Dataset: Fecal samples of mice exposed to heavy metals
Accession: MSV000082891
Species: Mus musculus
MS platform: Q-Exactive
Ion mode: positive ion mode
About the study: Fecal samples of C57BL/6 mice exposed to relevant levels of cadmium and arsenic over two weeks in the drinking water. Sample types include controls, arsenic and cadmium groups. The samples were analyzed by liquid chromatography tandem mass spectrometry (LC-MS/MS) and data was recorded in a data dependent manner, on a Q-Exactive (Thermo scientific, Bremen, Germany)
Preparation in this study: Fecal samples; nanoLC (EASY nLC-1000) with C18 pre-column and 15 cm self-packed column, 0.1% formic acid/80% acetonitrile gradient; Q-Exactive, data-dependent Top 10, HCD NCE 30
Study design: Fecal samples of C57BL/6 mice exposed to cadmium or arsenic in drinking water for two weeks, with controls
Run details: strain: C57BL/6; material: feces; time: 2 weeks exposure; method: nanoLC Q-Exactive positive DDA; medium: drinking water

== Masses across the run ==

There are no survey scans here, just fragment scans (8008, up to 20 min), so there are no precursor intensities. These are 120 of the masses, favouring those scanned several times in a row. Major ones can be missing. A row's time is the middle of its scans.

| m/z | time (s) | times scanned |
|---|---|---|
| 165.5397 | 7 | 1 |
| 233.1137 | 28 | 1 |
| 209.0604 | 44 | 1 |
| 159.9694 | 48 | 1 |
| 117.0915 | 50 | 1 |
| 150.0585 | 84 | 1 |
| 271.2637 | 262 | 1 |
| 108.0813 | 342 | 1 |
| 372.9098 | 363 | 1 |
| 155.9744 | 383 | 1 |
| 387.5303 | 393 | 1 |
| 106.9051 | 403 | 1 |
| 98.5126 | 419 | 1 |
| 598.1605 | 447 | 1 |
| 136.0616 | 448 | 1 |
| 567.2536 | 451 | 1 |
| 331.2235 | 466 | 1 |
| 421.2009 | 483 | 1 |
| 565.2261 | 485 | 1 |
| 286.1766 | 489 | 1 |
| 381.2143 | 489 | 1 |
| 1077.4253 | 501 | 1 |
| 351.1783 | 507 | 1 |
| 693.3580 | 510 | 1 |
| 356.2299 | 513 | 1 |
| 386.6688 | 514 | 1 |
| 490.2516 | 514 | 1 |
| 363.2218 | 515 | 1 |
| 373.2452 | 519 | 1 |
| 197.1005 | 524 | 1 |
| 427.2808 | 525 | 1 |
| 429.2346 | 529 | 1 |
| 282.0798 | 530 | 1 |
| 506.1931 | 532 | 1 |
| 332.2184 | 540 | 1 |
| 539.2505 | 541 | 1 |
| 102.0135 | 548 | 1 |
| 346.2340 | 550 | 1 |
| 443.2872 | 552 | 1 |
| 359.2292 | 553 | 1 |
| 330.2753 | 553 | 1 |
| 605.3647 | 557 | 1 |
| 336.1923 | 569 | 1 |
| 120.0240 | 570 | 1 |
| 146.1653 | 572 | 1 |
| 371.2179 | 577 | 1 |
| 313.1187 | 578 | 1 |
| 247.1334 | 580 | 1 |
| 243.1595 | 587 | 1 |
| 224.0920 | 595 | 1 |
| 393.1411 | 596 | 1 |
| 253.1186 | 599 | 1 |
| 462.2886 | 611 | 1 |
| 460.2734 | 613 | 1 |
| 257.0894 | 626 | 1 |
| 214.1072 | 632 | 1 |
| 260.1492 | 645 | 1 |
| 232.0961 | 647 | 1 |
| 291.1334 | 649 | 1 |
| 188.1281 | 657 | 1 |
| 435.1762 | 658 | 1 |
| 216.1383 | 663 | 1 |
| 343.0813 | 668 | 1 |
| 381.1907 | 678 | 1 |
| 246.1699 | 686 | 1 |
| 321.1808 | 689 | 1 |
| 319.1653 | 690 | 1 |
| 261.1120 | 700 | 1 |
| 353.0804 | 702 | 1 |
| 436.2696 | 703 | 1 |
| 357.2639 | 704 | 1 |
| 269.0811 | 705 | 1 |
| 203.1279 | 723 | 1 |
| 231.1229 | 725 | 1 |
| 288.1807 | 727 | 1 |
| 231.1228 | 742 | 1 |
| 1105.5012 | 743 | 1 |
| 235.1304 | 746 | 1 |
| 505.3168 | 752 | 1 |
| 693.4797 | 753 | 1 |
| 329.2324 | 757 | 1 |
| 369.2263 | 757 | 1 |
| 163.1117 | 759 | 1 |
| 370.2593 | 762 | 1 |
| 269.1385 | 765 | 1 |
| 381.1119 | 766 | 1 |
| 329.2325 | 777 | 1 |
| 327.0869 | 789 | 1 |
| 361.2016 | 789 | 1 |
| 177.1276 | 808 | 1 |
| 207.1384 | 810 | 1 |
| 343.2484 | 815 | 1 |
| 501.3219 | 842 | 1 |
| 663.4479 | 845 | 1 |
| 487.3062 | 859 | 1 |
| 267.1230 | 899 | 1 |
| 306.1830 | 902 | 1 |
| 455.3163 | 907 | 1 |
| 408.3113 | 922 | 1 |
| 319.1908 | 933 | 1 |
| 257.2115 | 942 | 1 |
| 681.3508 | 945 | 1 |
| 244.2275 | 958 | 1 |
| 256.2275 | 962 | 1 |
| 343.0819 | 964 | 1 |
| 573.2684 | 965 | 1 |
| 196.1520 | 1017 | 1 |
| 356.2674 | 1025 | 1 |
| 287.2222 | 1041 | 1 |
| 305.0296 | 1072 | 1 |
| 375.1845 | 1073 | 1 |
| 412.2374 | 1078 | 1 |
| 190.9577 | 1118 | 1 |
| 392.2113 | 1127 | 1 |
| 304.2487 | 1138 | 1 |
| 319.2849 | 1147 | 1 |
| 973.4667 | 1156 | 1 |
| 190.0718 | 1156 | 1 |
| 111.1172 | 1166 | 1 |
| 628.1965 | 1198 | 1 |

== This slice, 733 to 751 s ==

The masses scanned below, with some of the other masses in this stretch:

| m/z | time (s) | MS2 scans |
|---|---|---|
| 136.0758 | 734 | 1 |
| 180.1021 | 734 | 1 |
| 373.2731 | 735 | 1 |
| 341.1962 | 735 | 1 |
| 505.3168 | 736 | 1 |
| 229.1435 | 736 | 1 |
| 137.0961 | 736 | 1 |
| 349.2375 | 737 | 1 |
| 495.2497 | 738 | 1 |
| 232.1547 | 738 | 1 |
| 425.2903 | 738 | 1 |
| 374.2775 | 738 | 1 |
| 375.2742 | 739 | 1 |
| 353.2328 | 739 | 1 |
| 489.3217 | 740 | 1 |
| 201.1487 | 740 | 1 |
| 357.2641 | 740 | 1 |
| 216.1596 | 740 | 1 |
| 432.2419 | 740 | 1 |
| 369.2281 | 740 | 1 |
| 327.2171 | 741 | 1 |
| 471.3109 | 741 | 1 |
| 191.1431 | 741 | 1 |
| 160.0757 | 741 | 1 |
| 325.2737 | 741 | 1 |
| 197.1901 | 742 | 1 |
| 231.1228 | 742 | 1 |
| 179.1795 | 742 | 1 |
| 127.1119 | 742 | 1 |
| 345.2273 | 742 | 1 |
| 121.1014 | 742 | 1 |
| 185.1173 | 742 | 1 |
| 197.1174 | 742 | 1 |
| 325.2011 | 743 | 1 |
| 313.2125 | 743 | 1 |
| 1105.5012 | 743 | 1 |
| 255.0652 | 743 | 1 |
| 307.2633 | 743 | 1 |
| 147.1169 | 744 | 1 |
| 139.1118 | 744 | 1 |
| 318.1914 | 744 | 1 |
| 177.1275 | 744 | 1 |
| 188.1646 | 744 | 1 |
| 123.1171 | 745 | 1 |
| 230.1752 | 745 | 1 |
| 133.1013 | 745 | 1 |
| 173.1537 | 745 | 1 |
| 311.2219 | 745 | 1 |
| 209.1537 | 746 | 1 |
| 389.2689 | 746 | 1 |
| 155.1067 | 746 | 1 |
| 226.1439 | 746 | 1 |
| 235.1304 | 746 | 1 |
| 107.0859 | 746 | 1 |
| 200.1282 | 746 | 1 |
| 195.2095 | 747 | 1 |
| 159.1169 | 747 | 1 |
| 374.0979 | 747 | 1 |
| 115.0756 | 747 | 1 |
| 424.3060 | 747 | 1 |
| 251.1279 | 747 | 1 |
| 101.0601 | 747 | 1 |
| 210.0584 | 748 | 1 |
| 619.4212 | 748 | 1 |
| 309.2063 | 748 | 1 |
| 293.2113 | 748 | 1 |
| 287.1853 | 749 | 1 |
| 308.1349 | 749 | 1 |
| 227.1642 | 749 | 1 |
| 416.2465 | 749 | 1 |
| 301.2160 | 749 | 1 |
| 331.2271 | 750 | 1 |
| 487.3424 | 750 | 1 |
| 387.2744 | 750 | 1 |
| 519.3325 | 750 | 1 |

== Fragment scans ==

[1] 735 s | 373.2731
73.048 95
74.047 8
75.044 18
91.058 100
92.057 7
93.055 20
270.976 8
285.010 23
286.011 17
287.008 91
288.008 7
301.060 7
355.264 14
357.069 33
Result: Best ion formula, uncertain: C24H37O3+. Some main peaks are unassigned, so the spectrum may be mixed.

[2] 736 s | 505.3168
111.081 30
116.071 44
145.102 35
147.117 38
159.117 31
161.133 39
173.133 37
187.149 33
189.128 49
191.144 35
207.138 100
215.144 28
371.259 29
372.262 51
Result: By mass alone: 173.133 C13H17+, 161.133 C12H17+, 159.117 C12H15+, 147.117 C11H15+, 145.102 C11H13+, 116.071 C5H10NO2+, 111.081 C7H11O+.

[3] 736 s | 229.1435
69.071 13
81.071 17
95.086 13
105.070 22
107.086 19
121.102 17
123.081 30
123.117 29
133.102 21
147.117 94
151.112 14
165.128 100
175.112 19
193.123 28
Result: A weak lead: FA 12:2;O2, C12H20O4, [M+H]+. (p = 0.54).
Assigned peaks: 69.071 C5H9+ (loss of C7H12O4); 81.071 C6H9+ (loss of C6H12O4); 95.086 C7H11+ (loss of C5H10O4); 105.070 C8H9+; 107.086 C8H11+ (loss of C4H10O4); 121.102 C9H13+ (loss of C3H8O4); 123.081 C8H11O+ (loss of C4H10O3); 123.117 C9H15+ (loss of C3H6O4); 133.102 C10H13+; 147.117 C11H15+; 151.112 C10H15O+ (loss of C2H6O3); 165.128 C11H17O+ (loss of CH2O2 + H2O); 175.112 C12H15O+ (loss of 3 H2O); 193.123 C12H17O2+ (loss of 2 H2O)

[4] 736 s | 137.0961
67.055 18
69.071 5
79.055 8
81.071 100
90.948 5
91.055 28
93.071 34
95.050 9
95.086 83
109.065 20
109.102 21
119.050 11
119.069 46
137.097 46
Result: Ion C9H13O+, likely [M+H]+ of C9H12O; structure open. (p = 0.77).
Assigned peaks: 67.055 C5H7+ (loss of C4H6O); 69.071 C5H9+ (loss of C4H4O); 79.055 C6H7+ (loss of C3H6O); 81.071 C6H9+ (loss of C3H4O); 91.055 C7H7+ (loss of C2H6O); 93.071 C7H9+ (loss of C2H4O); 95.050 C6H7O+ (loss of C3H6); 95.086 C7H11+ (loss of C2H2O); 109.065 C7H9O+ (loss of C2H4); 109.102 C8H13+ (loss of CO); 137.097 precursor
Ranked candidates for C9H12O [M+H]+: 0.06 1-Phenyl-1-propanol, CCC(O)c1ccccc1; 0.04 4-ethylbenzyl alcohol, CCc1ccc(CO)cc1; 0.03 Cc1ccc(C(C)O)cc1; 0.87 other

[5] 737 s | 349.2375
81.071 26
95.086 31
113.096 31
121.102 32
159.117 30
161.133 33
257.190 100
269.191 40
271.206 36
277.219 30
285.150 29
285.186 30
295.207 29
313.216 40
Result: Ion C21H33O4+, likely [M+H]+ of C21H32O4; structure open. (p = 0.74).
Assigned peaks: 81.071 C6H9+; 95.086 C7H11+; 113.096 C7H13O+; 121.102 C9H13+; 159.117 C12H15+ (loss of C9H18O4); 161.133 C12H17+ (loss of C9H16O4); 257.190 C18H25O+ (loss of C3H8O3); 269.191 C19H25O+; 271.206 C19H27O+ (loss of C2H6O3); 285.186 C19H25O2+; 295.207 C21H27O+ (loss of 3 H2O); 313.216 C21H29O2+ (loss of 2 H2O)
Ranked candidates for C21H32O4 [M+H]+: 0.27 Alfadolone, CC12CC(=O)C3C(CCC4CC(O)CCC43C)C1CCC2C(=O)CO; 0.15 CC(=O)C1(O)CCC2C3CCC4CC(O)CCC4(C)C3C(=O)CC21C; 0.04 CC(=O)OC1(O)CCC2(C)C(CCC3C4CCC(=O)C4(C)CCC32)C1; 0.54 other

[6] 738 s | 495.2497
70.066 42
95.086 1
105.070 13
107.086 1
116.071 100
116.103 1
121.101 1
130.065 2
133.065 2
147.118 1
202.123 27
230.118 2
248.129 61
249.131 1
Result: Best ion formula, uncertain: C28H35N2O6+. (p = 0.83).
Assigned peaks: 70.066 C4H8N+; 105.070 C8H9+; 116.071 C5H10NO2+; 202.123 C13H16NO+; 248.129 C14H18NO3+

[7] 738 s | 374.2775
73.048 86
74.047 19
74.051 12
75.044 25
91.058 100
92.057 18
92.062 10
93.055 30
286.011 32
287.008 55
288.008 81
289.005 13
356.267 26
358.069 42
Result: The ion is C24H37O3+. The selected precursor is its M+1 isotope peak.

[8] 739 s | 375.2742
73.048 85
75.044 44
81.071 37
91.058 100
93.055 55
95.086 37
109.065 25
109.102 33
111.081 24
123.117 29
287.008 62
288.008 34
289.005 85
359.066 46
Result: Best ion formula, uncertain: C20H39O6+. A better scan would help confirm this. (p = 0.74).
Assigned peaks: 75.044 C3H7O2+; 81.071 C6H9+; 93.055 C3H9O3+; 95.086 C7H11+; 109.065 C7H9O+; 109.102 C8H13+; 111.081 C7H11O+; 123.117 C9H15+

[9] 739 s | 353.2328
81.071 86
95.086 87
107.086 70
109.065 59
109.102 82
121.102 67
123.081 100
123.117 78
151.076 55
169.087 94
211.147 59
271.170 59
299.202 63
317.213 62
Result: Ion C20H33O5+, likely [M+H]+ of C20H32O5; structure open. (p = 0.81).
Assigned peaks: 81.071 C6H9+; 95.086 C7H11+; 107.086 C8H11+; 109.065 C7H9O+; 109.102 C8H13+; 121.102 C9H13+; 123.081 C8H11O+; 123.117 C9H15+; 151.076 C9H11O2+; 169.087 C9H13O3+ (loss of C11H20O2); 271.170 C18H23O2+; 299.202 C20H27O2+ (loss of 3 H2O); 317.213 C20H29O3+ (loss of 2 H2O)

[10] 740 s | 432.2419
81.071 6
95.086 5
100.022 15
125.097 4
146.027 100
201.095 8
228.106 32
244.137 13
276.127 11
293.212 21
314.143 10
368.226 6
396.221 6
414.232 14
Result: Ion C21H38NO6S+, likely [M+H]+ of C21H37NO6S; structure open. A better scan would help confirm this. (p = 0.80).
Assigned peaks: 81.071 C6H9+; 95.086 C7H11+; 100.022 C4H6NS+; 125.097 C8H13O+; 146.027 C5H8NO2S+; 201.095 C10H17O2S+; 228.106 C11H18NO2S+; 244.137 C12H22NO2S+ (loss of C9H16O4); 276.127 C12H22NO4S+ (loss of C9H16O2); 293.212 C18H29O3+ (loss of C3H9NO3S); 314.143 C15H24NO4S+ (loss of C6H14O2); 368.226 C20H34NO3S+ (loss of CH2O2 + H2O); 396.221 C21H34NO4S+ (loss of 2 H2O); 414.232 C21H36NO5S+ (loss of H2O)

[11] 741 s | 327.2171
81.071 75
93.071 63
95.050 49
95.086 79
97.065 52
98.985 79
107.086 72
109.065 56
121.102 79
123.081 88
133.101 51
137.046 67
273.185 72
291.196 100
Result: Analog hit: FA 18:3;O2 | [M+H-H2O]+ | delta +34.0055 | +H2O2. That gives C18H31O5+. The scaffold is a hypothesis.
Assigned peaks: 81.071 C6H9+; 93.071 C7H9+; 95.050 C6H7O+; 95.086 C7H11+; 97.065 C6H9O+; 107.086 C8H11+; 109.065 C7H9O+; 121.102 C9H13+; 123.081 C8H11O+; 133.101 C10H13+ (loss of C8H18O5)

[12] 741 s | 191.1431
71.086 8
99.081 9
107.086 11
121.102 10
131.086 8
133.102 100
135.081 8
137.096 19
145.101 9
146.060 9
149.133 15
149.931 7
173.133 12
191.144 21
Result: The ion is C13H19O+. (p = 1.00).
Assigned peaks: 71.086 C5H11+ (loss of C8H8O); 99.081 C6H11O+ (loss of C7H8); 107.086 C8H11+ (loss of C5H8O); 121.102 C9H13+ (loss of C4H6O); 131.086 C10H11+ (loss of C3H8O); 133.102 C10H13+ (loss of C3H6O); 135.081 C9H11O+ (loss of C4H8); 137.096 C9H13O+ (loss of C4H6); 145.101 C11H13+ (loss of C2H6O); 149.133 C11H17+ (loss of C2H2O); 173.133 C13H17+ (loss of H2O); 191.144 precursor

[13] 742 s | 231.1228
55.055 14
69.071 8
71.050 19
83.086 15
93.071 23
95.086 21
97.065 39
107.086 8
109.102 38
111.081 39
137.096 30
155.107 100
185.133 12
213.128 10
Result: Best ion formula, uncertain: C11H19O5+. (p = 0.56).
Assigned peaks: 55.055 C4H7+ (loss of C7H12O5); 69.071 C5H9+ (loss of C6H10O5); 71.050 C4H7O+ (loss of C7H12O4); 83.086 C6H11+ (loss of C5H8O5); 93.071 C7H9+ (loss of C4H10O5); 95.086 C7H11+ (loss of C4H8O5); 97.065 C6H9O+ (loss of C5H10O4); 107.086 C8H11+ (loss of C3H8O5); 109.102 C8H13+ (loss of C3H6O5); 111.081 C7H11O+ (loss of C4H8O4); 137.096 C9H13O+ (loss of C2H6O4); 155.107 C9H15O2+ (loss of C2H4O3)

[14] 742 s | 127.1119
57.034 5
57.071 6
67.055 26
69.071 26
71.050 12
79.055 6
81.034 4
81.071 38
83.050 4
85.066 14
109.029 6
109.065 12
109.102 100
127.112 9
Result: The ion is C8H15O+. May be an in-source fragment. (p = 1.00).
Assigned peaks: 57.034 C3H5O+ (loss of C5H10); 57.071 C4H9+ (loss of C4H6O); 67.055 C5H7+ (loss of C3H8O); 69.071 C5H9+ (loss of C3H6O); 71.050 C4H7O+ (loss of C4H8); 79.055 C6H7+; 81.071 C6H9+ (loss of C2H6O); 85.066 C5H9O+ (loss of C3H6); 109.102 C8H13+ (loss of H2O); 127.112 precursor

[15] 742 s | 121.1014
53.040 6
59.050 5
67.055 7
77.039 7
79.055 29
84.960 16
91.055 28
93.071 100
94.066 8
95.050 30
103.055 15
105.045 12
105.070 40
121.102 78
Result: The ion is C9H13+. (p = 1.00).
Assigned peaks: 53.040 C4H5+ (loss of C5H8); 67.055 C5H7+ (loss of C4H6); 77.039 C6H5+ (loss of C3H8); 79.055 C6H7+ (loss of C3H6); 91.055 C7H7+ (loss of C2H6); 93.071 C7H9+ (loss of C2H4); 105.070 C8H9+ (loss of CH4); 121.102 precursor
Ranked candidates for C9H14O [M+H-H2O]+: 0.06 2-methylocta-3,5,7-trien-2-ol, C=CC=CC=CC(C)(C)O; 0.06 nona-3,5,7-trien-2-ol, CC=CC=CC=CC(C)O; 0.04 2,6-dimethylhept-5-en-3-yn-2-ol, CC(C)=CC#CC(C)(C)O; 0.84 other

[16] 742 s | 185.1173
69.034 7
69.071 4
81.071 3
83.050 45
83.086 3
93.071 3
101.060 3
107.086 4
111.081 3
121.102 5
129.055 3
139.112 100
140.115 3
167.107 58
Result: The ion is C10H17O3+. (p = 1.00).
Assigned peaks: 69.034 C4H5O+ (loss of C6H12O2); 83.050 C5H7O+ (loss of C5H10O2); 107.086 C8H11+ (loss of C2H6O3); 121.102 C9H13+ (loss of CH2O2 + H2O); 139.112 C9H15O+ (loss of CH2O2); 167.107 C10H15O2+ (loss of H2O)

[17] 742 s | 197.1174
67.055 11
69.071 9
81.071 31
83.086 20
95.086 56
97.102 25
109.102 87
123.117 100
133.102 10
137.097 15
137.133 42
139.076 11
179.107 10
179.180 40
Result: The ion is C11H17O3+. (p = 1.00).
Assigned peaks: 67.055 C5H7+ (loss of C6H10O3); 69.071 C5H9+ (loss of C6H8O3); 81.071 C6H9+ (loss of C5H8O3); 83.086 C6H11+ (loss of C5H6O3); 95.086 C7H11+ (loss of C4H6O3); 97.102 C7H13+ (loss of C4H4O3); 109.102 C8H13+ (loss of C3H4O3); 123.117 C9H15+ (loss of C2H2O3); 133.102 C10H13+ (loss of CH2O2 + H2O); 137.097 C9H13O+ (loss of C2H4O2); 139.076 C8H11O2+ (loss of C3H6O); 179.107 C11H15O2+ (loss of H2O)

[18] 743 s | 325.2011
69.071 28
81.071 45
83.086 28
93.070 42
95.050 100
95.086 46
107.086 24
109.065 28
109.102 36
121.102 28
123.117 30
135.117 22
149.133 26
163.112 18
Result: The ion is C18H29O5+. (p = 0.98).
Assigned peaks: 69.071 C5H9+; 81.071 C6H9+; 83.086 C6H11+; 93.070 C7H9+; 95.050 C6H7O+; 95.086 C7H11+; 107.086 C8H11+; 109.065 C7H9O+; 109.102 C8H13+; 121.102 C9H13+; 123.117 C9H15+; 135.117 C10H15+ (loss of C8H14O5); 149.133 C11H17+ (loss of C7H12O5); 163.112 C11H15O+ (loss of C7H14O4)

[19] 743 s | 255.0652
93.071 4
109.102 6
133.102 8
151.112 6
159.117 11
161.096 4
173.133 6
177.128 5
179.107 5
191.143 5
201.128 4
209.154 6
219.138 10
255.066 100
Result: Best ion formula, uncertain: C15H11O4+. This spectrum alone may not be enough to confirm it.

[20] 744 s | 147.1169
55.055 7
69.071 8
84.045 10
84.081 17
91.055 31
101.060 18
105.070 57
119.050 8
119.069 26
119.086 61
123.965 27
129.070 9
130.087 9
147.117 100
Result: Mass differences fit C2H4 to 119.086, C3H6 to 105.070, C4H8 to 91.055, C6H6 to 69.071. By mass alone: 119.086 C9H11+, 105.070 C8H9+, 91.055 C7H7+, 69.071 C5H9+, 55.055 C4H7+.

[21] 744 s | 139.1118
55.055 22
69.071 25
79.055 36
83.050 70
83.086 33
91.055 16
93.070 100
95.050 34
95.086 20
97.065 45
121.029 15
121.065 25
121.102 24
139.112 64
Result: The ion is C9H15O+. (p = 1.00).
Assigned peaks: 55.055 C4H7+ (loss of C5H8O); 69.071 C5H9+ (loss of C4H6O); 79.055 C6H7+ (loss of C3H8O); 83.050 C5H7O+ (loss of C4H8); 83.086 C6H11+ (loss of C3H4O); 91.055 C7H7+; 93.070 C7H9+ (loss of C2H6O); 95.050 C6H7O+ (loss of C3H8); 95.086 C7H11+ (loss of C2H4O); 97.065 C6H9O+ (loss of C3H6); 121.102 C9H13+ (loss of H2O); 139.112 precursor

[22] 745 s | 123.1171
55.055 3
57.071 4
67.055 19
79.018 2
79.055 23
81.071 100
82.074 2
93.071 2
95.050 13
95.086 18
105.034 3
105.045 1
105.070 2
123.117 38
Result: The ion is C9H15+. (p = 1.00).
Assigned peaks: 67.055 C5H7+ (loss of C4H8); 79.055 C6H7+ (loss of C3H8); 81.071 C6H9+ (loss of C3H6); 95.086 C7H11+ (loss of C2H4); 123.117 precursor

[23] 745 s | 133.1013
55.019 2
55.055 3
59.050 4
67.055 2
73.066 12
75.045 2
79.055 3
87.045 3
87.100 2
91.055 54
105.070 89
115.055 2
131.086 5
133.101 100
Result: The ion is C10H13+. (p = 1.00).
Assigned peaks: 91.055 C7H7+ (loss of C3H6); 105.070 C8H9+ (loss of C2H4); 133.101 precursor

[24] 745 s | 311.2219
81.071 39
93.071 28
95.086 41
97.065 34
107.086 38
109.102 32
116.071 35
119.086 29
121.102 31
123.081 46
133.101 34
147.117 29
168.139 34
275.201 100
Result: The ion is C18H31O4+. (p = 1.00).
Assigned peaks: 81.071 C6H9+; 93.071 C7H9+; 95.086 C7H11+; 97.065 C6H9O+; 107.086 C8H11+; 109.102 C8H13+; 119.086 C9H11+ (loss of C9H20O4); 121.102 C9H13+ (loss of C9H18O4); 123.081 C8H11O+ (loss of C10H20O3); 133.101 C10H13+ (loss of C8H18O4); 147.117 C11H15+ (loss of C7H16O4); 275.201 C18H27O2+ (loss of 2 H2O)

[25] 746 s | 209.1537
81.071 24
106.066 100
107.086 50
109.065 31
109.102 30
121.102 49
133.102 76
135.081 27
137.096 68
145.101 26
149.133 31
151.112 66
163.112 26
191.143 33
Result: The ion is C13H21O2+. (p = 1.00).
Assigned peaks: 81.071 C6H9+ (loss of C7H12O2); 107.086 C8H11+ (loss of C5H10O2); 109.065 C7H9O+ (loss of C6H12O); 109.102 C8H13+ (loss of C5H8O2); 121.102 C9H13+ (loss of C4H8O2); 133.102 C10H13+ (loss of C3H8O2); 135.081 C9H11O+ (loss of C4H10O); 137.096 C9H13O+ (loss of C4H8O); 145.101 C11H13+; 149.133 C11H17+ (loss of C2H4O2); 151.112 C10H15O+ (loss of C3H6O); 163.112 C11H15O+ (loss of C2H6O); 191.143 C13H19O+ (loss of H2O)

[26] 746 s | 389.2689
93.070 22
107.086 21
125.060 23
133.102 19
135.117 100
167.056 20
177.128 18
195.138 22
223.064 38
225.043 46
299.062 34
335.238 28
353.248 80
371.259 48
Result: The ion is C24H37O4+. (p = 1.00).
Assigned peaks: 93.070 C7H9+; 107.086 C8H11+; 125.060 C7H9O2+; 133.102 C10H13+; 135.117 C10H15+; 177.128 C12H17O+; 195.138 C12H19O2+ (loss of C12H18O2); 335.238 C24H31O+ (loss of 3 H2O); 353.248 C24H33O2+ (loss of 2 H2O); 371.259 C24H35O3+ (loss of H2O)

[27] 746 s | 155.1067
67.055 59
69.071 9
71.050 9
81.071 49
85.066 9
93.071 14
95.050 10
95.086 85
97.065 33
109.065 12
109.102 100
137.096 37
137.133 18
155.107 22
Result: The ion is C9H15O2+. (p = 1.00).
Assigned peaks: 67.055 C5H7+ (loss of C4H8O2); 69.071 C5H9+ (loss of C4H6O2); 71.050 C4H7O+ (loss of C5H8O); 81.071 C6H9+ (loss of C3H6O2); 85.066 C5H9O+ (loss of C4H6O); 93.071 C7H9+ (loss of C2H6O2); 95.050 C6H7O+ (loss of C3H8O); 95.086 C7H11+ (loss of C2H4O2); 97.065 C6H9O+ (loss of C3H6O); 109.065 C7H9O+ (loss of C2H6O); 109.102 C8H13+ (loss of CH2O2); 137.096 C9H13O+ (loss of H2O); 155.107 precursor

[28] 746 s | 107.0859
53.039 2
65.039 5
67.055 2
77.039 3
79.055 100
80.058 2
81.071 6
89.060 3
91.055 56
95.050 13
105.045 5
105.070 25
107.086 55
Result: The ion is C8H11+. (p = 1.00).
Assigned peaks: 65.039 C5H5+ (loss of C3H6); 79.055 C6H7+ (loss of C2H4); 81.071 C6H9+ (loss of C2H2); 91.055 C7H7+ (loss of CH4); 107.086 precursor

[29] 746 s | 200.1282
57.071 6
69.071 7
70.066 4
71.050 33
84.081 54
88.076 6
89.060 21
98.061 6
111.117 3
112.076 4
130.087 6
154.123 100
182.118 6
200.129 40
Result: The ion is C10H18NO3+. (p = 1.00).
Assigned peaks: 57.071 C4H9+ (loss of C6H9NO3); 69.071 C5H9+ (loss of C5H9NO3); 71.050 C4H7O+ (loss of C6H11NO2); 84.081 C5H10N+ (loss of C5H8O3); 88.076 C4H10NO+ (loss of C6H8O2); 89.060 C4H9O2+ (loss of C6H9NO); 98.061 C5H8NO+ (loss of C5H10O2); 112.076 C6H10NO+ (loss of C4H8O2); 130.087 C6H12NO2+ (loss of C4H6O); 154.123 C9H16NO+ (loss of CH2O2); 182.118 C10H16NO2+ (loss of H2O); 200.129 precursor

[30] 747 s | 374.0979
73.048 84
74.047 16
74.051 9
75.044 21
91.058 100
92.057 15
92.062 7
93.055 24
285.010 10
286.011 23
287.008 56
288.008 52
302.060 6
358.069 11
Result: By mass alone: 93.055 C3H9O3+, 75.044 C3H7O2+.

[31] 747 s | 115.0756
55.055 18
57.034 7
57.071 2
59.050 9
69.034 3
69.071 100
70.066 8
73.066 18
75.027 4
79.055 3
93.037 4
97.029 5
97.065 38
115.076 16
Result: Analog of Mevalolactone (CC1(O)CCOC(=O)C1); mass difference -15.9949, -O. That gives C6H10O2 ([M+H]+). Probably one oxygen fewer (a deoxy form); the site is not known. The scaffold is a hypothesis.
Assigned peaks: 55.055 C4H7+ (loss of C2H4O2); 57.071 C4H9+ (loss of C2H2O2); 59.050 C3H7O+ (loss of C3H4O); 69.034 C4H5O+ (loss of C2H6O); 69.071 C5H9+ (loss of CH2O2); 73.066 C4H9O+ (loss of C2H2O); 79.055 C6H7+ (loss of 2 H2O); 97.065 C6H9O+ (loss of H2O); 115.076 precursor

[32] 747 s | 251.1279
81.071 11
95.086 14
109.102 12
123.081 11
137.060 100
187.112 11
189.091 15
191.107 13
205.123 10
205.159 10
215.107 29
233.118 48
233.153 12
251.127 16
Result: The ion is C14H19O4+. (p = 1.00).
Assigned peaks: 81.071 C6H9+ (loss of C8H10O4); 95.086 C7H11+ (loss of C7H8O4); 109.102 C8H13+ (loss of C6H6O4); 123.081 C8H11O+ (loss of C6H8O3); 137.060 C8H9O2+ (loss of C6H10O2); 187.112 C13H15O+ (loss of CH2O2 + H2O); 189.091 C12H13O2+ (loss of C2H6O2); 191.107 C12H15O2+ (loss of C2H4O2); 205.123 C13H17O2+ (loss of CH2O2); 215.107 C14H15O2+ (loss of 2 H2O); 233.118 C14H17O3+ (loss of H2O); 251.127 precursor

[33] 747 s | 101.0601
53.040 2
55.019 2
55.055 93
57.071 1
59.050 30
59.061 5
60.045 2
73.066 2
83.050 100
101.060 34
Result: The ion is C5H9O2+. (p = 1.00). Likely class: Lactones.
Assigned peaks: 55.055 C4H7+ (loss of CH2O2); 59.050 C3H7O+ (loss of C2H2O); 83.050 C5H7O+ (loss of H2O); 101.060 precursor

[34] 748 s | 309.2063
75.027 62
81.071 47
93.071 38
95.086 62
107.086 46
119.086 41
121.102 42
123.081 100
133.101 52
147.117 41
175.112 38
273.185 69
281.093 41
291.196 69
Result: The ion is C18H29O4+. (p = 1.00).
Assigned peaks: 81.071 C6H9+; 93.071 C7H9+; 95.086 C7H11+; 107.086 C8H11+; 119.086 C9H11+ (loss of C9H18O4); 121.102 C9H13+ (loss of C9H16O4); 123.081 C8H11O+ (loss of C10H18O3); 133.101 C10H13+ (loss of C8H16O4); 147.117 C11H15+ (loss of C7H14O4); 175.112 C12H15O+ (loss of C6H14O3); 273.185 C18H25O2+ (loss of 2 H2O); 291.196 C18H27O3+ (loss of H2O)

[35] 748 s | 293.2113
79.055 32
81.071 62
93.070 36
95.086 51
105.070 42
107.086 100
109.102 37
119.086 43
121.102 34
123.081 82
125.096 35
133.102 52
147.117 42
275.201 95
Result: The ion is C18H29O3+. (p = 1.00). Likely class: Fatty Acyls.
Assigned peaks: 79.055 C6H7+; 81.071 C6H9+; 93.070 C7H9+; 95.086 C7H11+ (loss of C11H18O3); 105.070 C8H9+ (loss of C10H20O3); 107.086 C8H11+ (loss of C10H18O3); 109.102 C8H13+ (loss of C10H16O3); 119.086 C9H11+ (loss of C9H18O3); 121.102 C9H13+ (loss of C9H16O3); 123.081 C8H11O+ (loss of C10H18O2); 125.096 C8H13O+ (loss of C10H16O2); 133.102 C10H13+ (loss of C8H16O3); 147.117 C11H15+ (loss of C7H14O3); 275.201 C18H27O2+ (loss of H2O)

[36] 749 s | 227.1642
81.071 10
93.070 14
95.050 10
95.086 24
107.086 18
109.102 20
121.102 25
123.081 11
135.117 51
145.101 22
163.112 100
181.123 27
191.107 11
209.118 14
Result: Ion C13H23O3+, likely [M+H]+ of C13H22O3; structure open. (p = 0.90).
Assigned peaks: 81.071 C6H9+ (loss of C7H14O3); 93.070 C7H9+ (loss of C6H14O3); 95.050 C6H7O+ (loss of C7H16O2); 95.086 C7H11+ (loss of C6H12O3); 107.086 C8H11+ (loss of C5H12O3); 109.102 C8H13+ (loss of C5H10O3); 121.102 C9H13+ (loss of C4H10O3); 123.081 C8H11O+ (loss of C5H12O2); 135.117 C10H15+ (loss of C3H8O3); 145.101 C11H13+; 163.112 C11H15O+; 181.123 C11H17O2+ (loss of C2H6O)

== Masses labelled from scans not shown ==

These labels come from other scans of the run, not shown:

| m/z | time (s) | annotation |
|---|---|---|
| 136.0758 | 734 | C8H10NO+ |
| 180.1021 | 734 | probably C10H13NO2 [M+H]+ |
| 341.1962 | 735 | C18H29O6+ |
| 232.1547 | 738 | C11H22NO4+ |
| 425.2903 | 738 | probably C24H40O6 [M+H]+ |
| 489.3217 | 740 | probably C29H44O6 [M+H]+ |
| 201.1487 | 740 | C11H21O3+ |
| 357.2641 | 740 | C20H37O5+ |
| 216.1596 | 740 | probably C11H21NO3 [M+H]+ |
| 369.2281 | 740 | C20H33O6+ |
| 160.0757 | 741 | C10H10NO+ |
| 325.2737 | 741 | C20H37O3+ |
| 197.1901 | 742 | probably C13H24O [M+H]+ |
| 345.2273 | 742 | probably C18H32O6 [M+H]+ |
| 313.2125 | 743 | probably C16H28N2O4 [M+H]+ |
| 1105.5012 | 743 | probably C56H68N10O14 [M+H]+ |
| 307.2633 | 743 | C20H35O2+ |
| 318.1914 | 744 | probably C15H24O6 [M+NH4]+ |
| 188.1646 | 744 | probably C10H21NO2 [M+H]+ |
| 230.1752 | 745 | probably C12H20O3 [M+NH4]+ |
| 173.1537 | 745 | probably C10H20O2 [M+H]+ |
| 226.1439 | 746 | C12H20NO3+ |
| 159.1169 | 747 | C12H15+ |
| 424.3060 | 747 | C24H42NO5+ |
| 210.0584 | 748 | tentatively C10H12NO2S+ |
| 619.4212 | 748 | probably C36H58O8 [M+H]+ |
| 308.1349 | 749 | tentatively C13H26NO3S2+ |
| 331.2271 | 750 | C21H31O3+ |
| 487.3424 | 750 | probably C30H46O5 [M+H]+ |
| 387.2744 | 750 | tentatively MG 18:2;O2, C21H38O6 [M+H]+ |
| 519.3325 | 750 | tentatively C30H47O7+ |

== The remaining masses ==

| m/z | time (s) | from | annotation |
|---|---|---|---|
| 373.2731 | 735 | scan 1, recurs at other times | tentatively C24H37O3+ (the spectrum may be mixed) (perhaps background, or a peak's tail) |
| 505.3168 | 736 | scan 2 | unknown |
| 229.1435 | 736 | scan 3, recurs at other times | tentatively FA 12:2;O2, C12H20O4 [M+H]+ (perhaps background, or a peak's tail) |
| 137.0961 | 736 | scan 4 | probably C9H12O [M+H]+ |
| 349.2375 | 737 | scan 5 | probably C21H32O4 [M+H]+ |
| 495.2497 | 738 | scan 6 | tentatively C28H35N2O6+ |
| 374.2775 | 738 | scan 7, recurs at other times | perhaps an isotope peak of C24H37O3+ (perhaps background, or a peak's tail) |
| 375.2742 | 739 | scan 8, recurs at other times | tentatively C20H39O6+ (perhaps background, or a peak's tail) |
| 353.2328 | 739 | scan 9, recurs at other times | probably C20H32O5 [M+H]+ (perhaps background, or a peak's tail) |
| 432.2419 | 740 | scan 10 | probably C21H37NO6S [M+H]+ |
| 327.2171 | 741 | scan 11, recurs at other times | C18H31O5+ (perhaps background, or a peak's tail) |
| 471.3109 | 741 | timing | probably [M+H-H2O]+ of the molecule that gives 489.3217 (C29H44O6) |
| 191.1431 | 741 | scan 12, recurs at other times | C13H19O+ (perhaps background, or a peak's tail) |
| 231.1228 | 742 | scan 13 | tentatively C11H19O5+ |
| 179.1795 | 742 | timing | probably [M+H-H2O]+ of the molecule that gives 197.1901 (C13H24O) |
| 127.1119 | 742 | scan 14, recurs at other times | C8H15O+ (perhaps background, or a peak's tail) |
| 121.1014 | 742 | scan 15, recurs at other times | C9H13+ (perhaps background, or a peak's tail) |
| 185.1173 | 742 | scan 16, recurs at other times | C10H17O3+ (perhaps background, or a peak's tail) |
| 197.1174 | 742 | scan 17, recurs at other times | C11H17O3+ (perhaps background, or a peak's tail) |
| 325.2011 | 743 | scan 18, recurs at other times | C18H29O5+ (perhaps background, or a peak's tail) |
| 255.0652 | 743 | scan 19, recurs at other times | tentatively C15H11O4+ (perhaps background, or a peak's tail) |
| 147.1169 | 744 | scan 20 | unknown |
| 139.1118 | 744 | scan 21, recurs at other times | C9H15O+ (perhaps background, or a peak's tail) |
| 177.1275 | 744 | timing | probably [M+H-2H2O]+ of the molecule that gives 230.1752 (C12H20O3) |
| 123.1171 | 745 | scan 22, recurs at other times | C9H15+ (perhaps background, or a peak's tail) |
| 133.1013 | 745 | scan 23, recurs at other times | C10H13+ (perhaps background, or a peak's tail) |
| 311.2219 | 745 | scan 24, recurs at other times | C18H31O4+ (perhaps background, or a peak's tail) |
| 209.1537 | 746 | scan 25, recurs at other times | C13H21O2+ (perhaps background, or a peak's tail) |
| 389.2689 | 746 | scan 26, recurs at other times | C24H37O4+ (perhaps background, or a peak's tail) |
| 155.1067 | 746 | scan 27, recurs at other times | C9H15O2+ (perhaps background, or a peak's tail) |
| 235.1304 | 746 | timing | probably [M+Na]+ of the molecule that gives 230.1752 (C12H20O3) |
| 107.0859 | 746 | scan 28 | C8H11+ |
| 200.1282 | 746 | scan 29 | C10H18NO3+ |
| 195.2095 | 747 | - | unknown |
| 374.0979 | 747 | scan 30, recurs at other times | unknown (perhaps background, or a peak's tail) |
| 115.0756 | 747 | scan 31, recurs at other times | probably C6H10O2 [M+H]+ (perhaps background, or a peak's tail) |
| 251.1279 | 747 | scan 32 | C14H19O4+ |
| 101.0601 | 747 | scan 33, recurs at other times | C5H9O2+ (perhaps background, or a peak's tail) |
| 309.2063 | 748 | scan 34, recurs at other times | C18H29O4+ (perhaps background, or a peak's tail) |
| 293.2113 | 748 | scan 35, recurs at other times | C18H29O3+ (perhaps background, or a peak's tail) |
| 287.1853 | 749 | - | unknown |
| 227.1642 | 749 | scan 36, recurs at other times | probably C13H22O3 [M+H]+ (perhaps background, or a peak's tail) |
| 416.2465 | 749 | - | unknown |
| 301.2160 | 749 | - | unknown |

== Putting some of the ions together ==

- At 740 s, 2 masses probably come from one molecule, C29H44O6: 489.3217 [M+H]+ and 471.3109 [M+H-H2O]+.
- At 742 s, 2 masses probably come from one molecule, C13H24O: 197.1901 [M+H]+ and 179.1795 [M+H-H2O]+.
- At 745 s, 3 masses probably come from one molecule, C12H20O3: 230.1752 [M+NH4]+, 235.1304 [M+Na]+ and 177.1275 [M+H-2H2O]+.